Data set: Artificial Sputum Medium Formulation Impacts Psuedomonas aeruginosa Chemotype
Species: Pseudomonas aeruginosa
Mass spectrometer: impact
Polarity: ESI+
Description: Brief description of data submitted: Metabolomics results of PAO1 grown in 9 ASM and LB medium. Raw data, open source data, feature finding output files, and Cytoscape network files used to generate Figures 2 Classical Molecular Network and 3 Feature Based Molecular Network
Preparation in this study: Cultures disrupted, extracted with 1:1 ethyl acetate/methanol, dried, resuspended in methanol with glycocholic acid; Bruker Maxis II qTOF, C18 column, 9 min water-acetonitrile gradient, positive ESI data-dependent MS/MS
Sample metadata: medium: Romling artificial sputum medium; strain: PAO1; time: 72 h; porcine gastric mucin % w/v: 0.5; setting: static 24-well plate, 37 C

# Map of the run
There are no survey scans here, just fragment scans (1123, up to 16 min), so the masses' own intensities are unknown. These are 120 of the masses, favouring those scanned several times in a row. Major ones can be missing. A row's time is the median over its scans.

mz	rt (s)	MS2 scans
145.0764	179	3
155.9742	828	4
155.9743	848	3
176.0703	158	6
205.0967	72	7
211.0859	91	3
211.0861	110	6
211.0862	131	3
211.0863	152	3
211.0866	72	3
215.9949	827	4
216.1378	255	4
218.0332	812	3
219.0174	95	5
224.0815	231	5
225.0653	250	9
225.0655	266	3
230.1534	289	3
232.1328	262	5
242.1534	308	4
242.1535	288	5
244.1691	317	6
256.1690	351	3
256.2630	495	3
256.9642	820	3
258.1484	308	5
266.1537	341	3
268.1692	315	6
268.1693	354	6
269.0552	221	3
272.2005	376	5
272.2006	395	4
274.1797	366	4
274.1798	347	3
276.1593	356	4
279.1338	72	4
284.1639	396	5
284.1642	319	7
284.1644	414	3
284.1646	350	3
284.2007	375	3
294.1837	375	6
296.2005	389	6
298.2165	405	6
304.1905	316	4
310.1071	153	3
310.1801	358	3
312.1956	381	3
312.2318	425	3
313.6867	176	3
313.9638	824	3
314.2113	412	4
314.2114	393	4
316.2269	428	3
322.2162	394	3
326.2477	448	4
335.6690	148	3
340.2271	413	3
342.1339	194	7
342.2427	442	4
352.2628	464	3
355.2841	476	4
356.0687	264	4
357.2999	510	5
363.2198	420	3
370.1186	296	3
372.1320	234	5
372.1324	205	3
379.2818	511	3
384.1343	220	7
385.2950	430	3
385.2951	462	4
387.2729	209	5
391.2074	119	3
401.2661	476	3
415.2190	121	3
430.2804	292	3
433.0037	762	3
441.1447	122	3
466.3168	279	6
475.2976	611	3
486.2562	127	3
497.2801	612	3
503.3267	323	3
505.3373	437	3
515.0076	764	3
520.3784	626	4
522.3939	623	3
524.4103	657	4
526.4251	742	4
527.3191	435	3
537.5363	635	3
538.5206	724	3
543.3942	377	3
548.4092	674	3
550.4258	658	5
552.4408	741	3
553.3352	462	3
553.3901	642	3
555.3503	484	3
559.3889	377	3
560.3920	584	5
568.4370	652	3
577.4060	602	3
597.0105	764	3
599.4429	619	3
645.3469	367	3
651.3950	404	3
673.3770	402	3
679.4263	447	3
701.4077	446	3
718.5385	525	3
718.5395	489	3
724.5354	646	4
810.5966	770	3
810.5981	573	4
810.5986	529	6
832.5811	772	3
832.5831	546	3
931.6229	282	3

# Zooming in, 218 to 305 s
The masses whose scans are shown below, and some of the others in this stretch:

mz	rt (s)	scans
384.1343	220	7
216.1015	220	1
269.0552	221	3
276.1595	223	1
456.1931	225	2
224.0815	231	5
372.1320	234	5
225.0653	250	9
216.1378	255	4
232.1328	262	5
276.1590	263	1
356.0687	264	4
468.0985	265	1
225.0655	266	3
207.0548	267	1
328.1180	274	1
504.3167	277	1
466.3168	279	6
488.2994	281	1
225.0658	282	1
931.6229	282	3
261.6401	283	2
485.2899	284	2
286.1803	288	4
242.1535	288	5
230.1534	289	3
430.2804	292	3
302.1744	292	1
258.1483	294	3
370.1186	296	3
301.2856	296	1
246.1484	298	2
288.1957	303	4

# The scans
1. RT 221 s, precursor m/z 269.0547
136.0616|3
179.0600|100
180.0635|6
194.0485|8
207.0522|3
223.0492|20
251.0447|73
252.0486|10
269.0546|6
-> Likely Phenazine-1,6-dicarboxylic acid, O=C(O)c1cccc2nc3c(C(=O)O)cccc3nc12 (C14H8N2O4, [M+H]+). Class: Diazanaphthalenes.
Possible structures for C14H8N2O4 [M+H]+ (probability): 0.78 Phenazine-1,6-dicarboxylic acid, O=C(O)c1cccc2nc3c(C(=O)O)cccc3nc12 | 0.22 something else
Peaks: 269.0546 C14H9N2O4+ precursor | 223.0492 C13H7N2O2+ (loss of CH2O2) | 179.0600 C12H7N2+ (loss of C2H2O4)

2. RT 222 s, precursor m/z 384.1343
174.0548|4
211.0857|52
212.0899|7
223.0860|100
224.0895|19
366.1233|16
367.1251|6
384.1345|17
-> Tentative composition C23H18N3O3+. This scan alone may not settle the call.
Peaks: 384.1345 C23H18N3O3+ precursor | 366.1233 C23H16N3O2+ (loss of H2O) | 223.0860 C14H11N2O+ (loss of C9H7NO2) | 211.0857 C13H11N2O+ (loss of C10H7NO2)

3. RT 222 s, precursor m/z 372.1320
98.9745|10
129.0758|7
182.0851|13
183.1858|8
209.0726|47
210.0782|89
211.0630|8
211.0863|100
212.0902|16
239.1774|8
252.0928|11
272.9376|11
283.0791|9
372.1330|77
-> Tentative composition C20H17F3N3O+. This scan alone may not settle the call.
Possible structures for C20H16F3N3O [M+H]+ (probability): 0.25 O=C(Nc1cccc(C(F)(F)F)c1)c1ccccc1NCc1ccncc1 | 0.75 something else
Peaks: 372.1330 C20H17F3N3O+ precursor | 252.0928 C15H11FN3+ (loss of C5H6F2O) | 211.0863 C13H11N2O+ (loss of C7H6F3N) | 210.0782 C13H10N2O+•

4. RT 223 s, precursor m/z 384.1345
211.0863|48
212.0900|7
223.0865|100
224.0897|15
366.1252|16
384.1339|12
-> Tentative composition C23H18N3O3+. This scan alone may not settle the call.
Peaks: 384.1339 C23H18N3O3+ precursor | 366.1252 C23H16N3O2+ (loss of H2O) | 223.0865 C14H11N2O+ (loss of C9H7NO2) | 211.0863 C13H11N2O+ (loss of C10H7NO2)

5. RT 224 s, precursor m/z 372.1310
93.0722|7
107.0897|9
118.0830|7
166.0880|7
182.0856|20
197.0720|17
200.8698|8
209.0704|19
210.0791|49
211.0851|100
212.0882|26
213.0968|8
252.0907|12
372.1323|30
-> Tentative composition C20H17F3N3O+.

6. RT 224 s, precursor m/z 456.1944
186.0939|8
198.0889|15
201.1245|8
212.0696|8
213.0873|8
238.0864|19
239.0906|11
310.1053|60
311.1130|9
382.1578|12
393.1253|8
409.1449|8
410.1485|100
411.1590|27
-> Tentative composition C24H27FN3O5+. This scan alone may not settle the call.

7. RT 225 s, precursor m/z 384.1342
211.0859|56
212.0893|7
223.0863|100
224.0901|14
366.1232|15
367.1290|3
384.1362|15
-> Tentative composition C23H18N3O3+. This scan alone may not settle the call.
Peaks: 384.1362 C23H18N3O3+ precursor | 366.1232 C23H16N3O2+ (loss of H2O) | 223.0863 C14H11N2O+ (loss of C9H7NO2) | 211.0859 C13H11N2O+ (loss of C10H7NO2)

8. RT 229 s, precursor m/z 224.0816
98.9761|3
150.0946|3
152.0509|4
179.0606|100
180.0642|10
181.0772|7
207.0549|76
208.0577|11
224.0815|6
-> Likely phenazine-1-carboxamide, NC(=O)c1cccc2nc3ccccc3nc12 (C13H9N3O, [M+H]+). Class: Diazanaphthalenes. This scan alone may not settle the call.
Possible structures for C13H9N3O [M+H]+ (probability): 0.73 phenazine-1-carboxamide, NC(=O)c1cccc2nc3ccccc3nc12 | 0.27 something else
Peaks: 224.0815 C13H10N3O+ precursor | 207.0549 C13H7N2O+ (loss of NH3) | 181.0772 C12H9N2+ (loss of HNCO) | 179.0606 C12H7N2+ (loss of CH3NO)

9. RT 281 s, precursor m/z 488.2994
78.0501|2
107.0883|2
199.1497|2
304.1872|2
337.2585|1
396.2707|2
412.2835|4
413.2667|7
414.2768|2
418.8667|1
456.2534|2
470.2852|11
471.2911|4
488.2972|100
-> Tentatively glycocholic acid, CC(CCC(=O)NCC(=O)O)C1CCC2C3C(O)CC4CC(O)CCC4(C)C3CC(O)C12C or a related isomer (C26H43NO6, [M+Na]+).
Peaks: 488.2972 C26H43NNaO6+ precursor | 470.2852 C26H41NNaO5+ (loss of H2O) | 413.2667 C24H38NaO4+ (loss of C2H5NO2) | 396.2707 C20H39NNaO5+ (loss of C6H4O) | 337.2585 C17H37O6+ (loss of C9H6NNa) | 304.1872 C16H27NNaO3+ (loss of C10H16O3)

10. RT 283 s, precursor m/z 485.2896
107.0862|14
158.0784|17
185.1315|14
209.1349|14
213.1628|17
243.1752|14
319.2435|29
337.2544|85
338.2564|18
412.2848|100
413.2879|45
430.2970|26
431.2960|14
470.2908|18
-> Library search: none. Formula: undetermined. Fragments with one fitting formula: 107.0862 C8H11+.

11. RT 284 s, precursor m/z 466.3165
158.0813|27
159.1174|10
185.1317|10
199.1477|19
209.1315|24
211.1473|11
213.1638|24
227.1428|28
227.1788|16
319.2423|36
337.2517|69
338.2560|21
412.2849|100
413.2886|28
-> Elutes with scan 9, and together they fit one molecule, C26H43NO6, as [M+Na]+ there and [M+H]+ here. C26H43NO6, seen as [M+H]+. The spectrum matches glycocholic acid, CC(CCC(O)=NCC(=O)O)C1CCC2C3C(O)CC4CC(O)CCC4(C)C3CC(O)C12C (MSI level 2).
Peaks: 412.2849 C26H38NO3+ (loss of 3 H2O) | 337.2517 C24H33O+ | 319.2423 C24H31+ | 227.1788 C17H23+ | 227.1428 C16H19O+ | 213.1638 C16H21+ | 211.1473 C16H19+ | 209.1315 C16H17+ | 199.1477 C15H19+ | 185.1317 C14H17+ | 159.1174 C12H15+ | 158.0813 C7H12NO3+

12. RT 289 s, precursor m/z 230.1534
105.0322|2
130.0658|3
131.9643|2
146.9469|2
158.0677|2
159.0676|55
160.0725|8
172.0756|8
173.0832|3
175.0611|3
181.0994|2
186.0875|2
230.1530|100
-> Likely formula C15H19NO ([M+H]+, ion C15H20NO+). This scan alone may not settle the call.
Possible structures for C15H19NO [M+H]+ (probability): 0.12 2-hexyl-1H-quinolin-4-one, CCCCCCc1cc(=O)c2ccccc2[nH]1 (in silico) | 0.88 something else
Peaks: 230.1530 C15H20NO+ precursor | 172.0756 C11H10NO+ (loss of C4H10) | 159.0676 C10H9NO+• | 130.0658 C9H8N+ (loss of C6H12O)

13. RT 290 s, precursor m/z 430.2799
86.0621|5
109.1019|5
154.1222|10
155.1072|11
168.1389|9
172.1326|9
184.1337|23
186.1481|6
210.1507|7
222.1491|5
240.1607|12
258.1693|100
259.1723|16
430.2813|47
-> Tentative composition C23H36N5O3+. This scan alone may not settle the call.
Peaks: 430.2813 C23H36N5O3+ precursor | 240.1607 C13H22NO3+ (loss of C10H14N4) | 222.1491 C13H20NO2+ | 186.1481 C10H20NO2+ | 184.1337 C10H18NO2+ | 172.1326 C9H18NO2+ | 168.1389 C10H18NO+ | 155.1072 C9H15O2+ | 154.1222 C9H16NO+ | 109.1019 C8H13+

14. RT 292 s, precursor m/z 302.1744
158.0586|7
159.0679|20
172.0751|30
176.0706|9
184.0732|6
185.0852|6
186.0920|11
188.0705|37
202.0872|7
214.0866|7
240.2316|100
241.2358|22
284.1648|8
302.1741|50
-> Composition C18H24NO3+; not identified further. This scan alone may not settle the call.

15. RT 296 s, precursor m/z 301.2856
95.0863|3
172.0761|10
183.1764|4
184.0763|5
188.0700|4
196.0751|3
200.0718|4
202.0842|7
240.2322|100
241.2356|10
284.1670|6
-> Tentatively lauramidopropyl dimethylamine oxide, CCCCCCCCCCCC(=O)NCCC[N+](C)(C)[O-] or a related isomer (C17H36N2O2, [M+H]+). Class: Fatty Acyls.
Peaks: 240.2322 C15H30NO+ (loss of C2H7NO)

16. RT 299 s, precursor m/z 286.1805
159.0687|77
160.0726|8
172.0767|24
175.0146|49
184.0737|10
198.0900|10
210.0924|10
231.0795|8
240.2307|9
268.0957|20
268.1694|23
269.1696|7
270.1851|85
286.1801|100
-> Tentative composition C18H24NO2+. This scan alone may not settle the call.

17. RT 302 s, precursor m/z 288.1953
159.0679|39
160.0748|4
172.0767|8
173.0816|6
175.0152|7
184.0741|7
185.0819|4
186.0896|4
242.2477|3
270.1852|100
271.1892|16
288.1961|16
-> Tentative composition C18H26NO2+. This scan alone may not settle the call.
Peaks: 288.1961 C18H26NO2+ precursor | 270.1852 C18H24NO+ (loss of H2O) | 172.0767 C11H10NO+ (loss of C7H16O) | 159.0679 C10H9NO+•

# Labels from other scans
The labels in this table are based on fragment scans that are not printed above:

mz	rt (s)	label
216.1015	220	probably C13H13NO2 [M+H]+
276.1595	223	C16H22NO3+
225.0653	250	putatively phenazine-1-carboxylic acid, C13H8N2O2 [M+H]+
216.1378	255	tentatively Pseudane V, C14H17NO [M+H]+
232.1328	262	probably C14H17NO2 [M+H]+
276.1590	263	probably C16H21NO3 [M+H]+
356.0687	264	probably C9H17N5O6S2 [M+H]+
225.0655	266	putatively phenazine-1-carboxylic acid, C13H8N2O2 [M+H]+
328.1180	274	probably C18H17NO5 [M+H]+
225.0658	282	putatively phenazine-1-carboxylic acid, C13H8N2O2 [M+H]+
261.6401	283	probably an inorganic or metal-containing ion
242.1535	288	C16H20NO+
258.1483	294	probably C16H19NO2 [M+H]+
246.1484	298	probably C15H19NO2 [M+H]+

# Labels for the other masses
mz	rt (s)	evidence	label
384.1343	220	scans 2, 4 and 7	tentatively C23H18N3O3+
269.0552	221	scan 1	likely Phenazine-1,6-dicarboxylic acid, C14H8N2O4 [M+H]+
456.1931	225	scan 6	tentatively C24H27FN3O5+
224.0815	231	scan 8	likely phenazine-1-carboxamide, C13H9N3O [M+H]+
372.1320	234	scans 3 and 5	tentatively C20H17F3N3O+
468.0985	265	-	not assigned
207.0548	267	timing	probably [M+H-H2O]+ of the molecule that gives 225.0655 (putatively phenazine-1-carboxylic acid)
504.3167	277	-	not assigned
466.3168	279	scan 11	putatively glycocholic acid, C26H43NO6 [M+H]+
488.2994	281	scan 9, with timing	probably [M+Na]+ of the molecule that gives 466.3168 (putatively glycocholic acid)
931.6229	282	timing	probably [2M+H]+ of the molecule that gives 466.3168 (putatively glycocholic acid)
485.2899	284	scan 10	not assigned
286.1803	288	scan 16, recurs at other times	tentatively C18H24NO2+ (perhaps background, or a peak's tail)
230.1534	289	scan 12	probably C15H19NO [M+H]+
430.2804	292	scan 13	tentatively C23H36N5O3+
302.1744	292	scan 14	probably C18H24NO3+
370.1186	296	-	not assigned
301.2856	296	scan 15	tentatively lauramidopropyl dimethylamine oxide or an isomer, C17H36N2O2 [M+H]+, usually a lab contaminant
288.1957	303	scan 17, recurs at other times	tentatively C18H26NO2+ (perhaps background, or a peak's tail)

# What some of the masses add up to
- At 266 s, 2 masses probably come from one molecule, putatively phenazine-1-carboxylic acid (C13H8N2O2): 225.0655 [M+H]+ and 207.0548 [M+H-H2O]+.
- At 279 s, 3 masses probably come from one molecule, putatively glycocholic acid (C26H43NO6): 466.3168 [M+H]+, 488.2994 [M+Na]+ and 931.6229 [2M+H]+.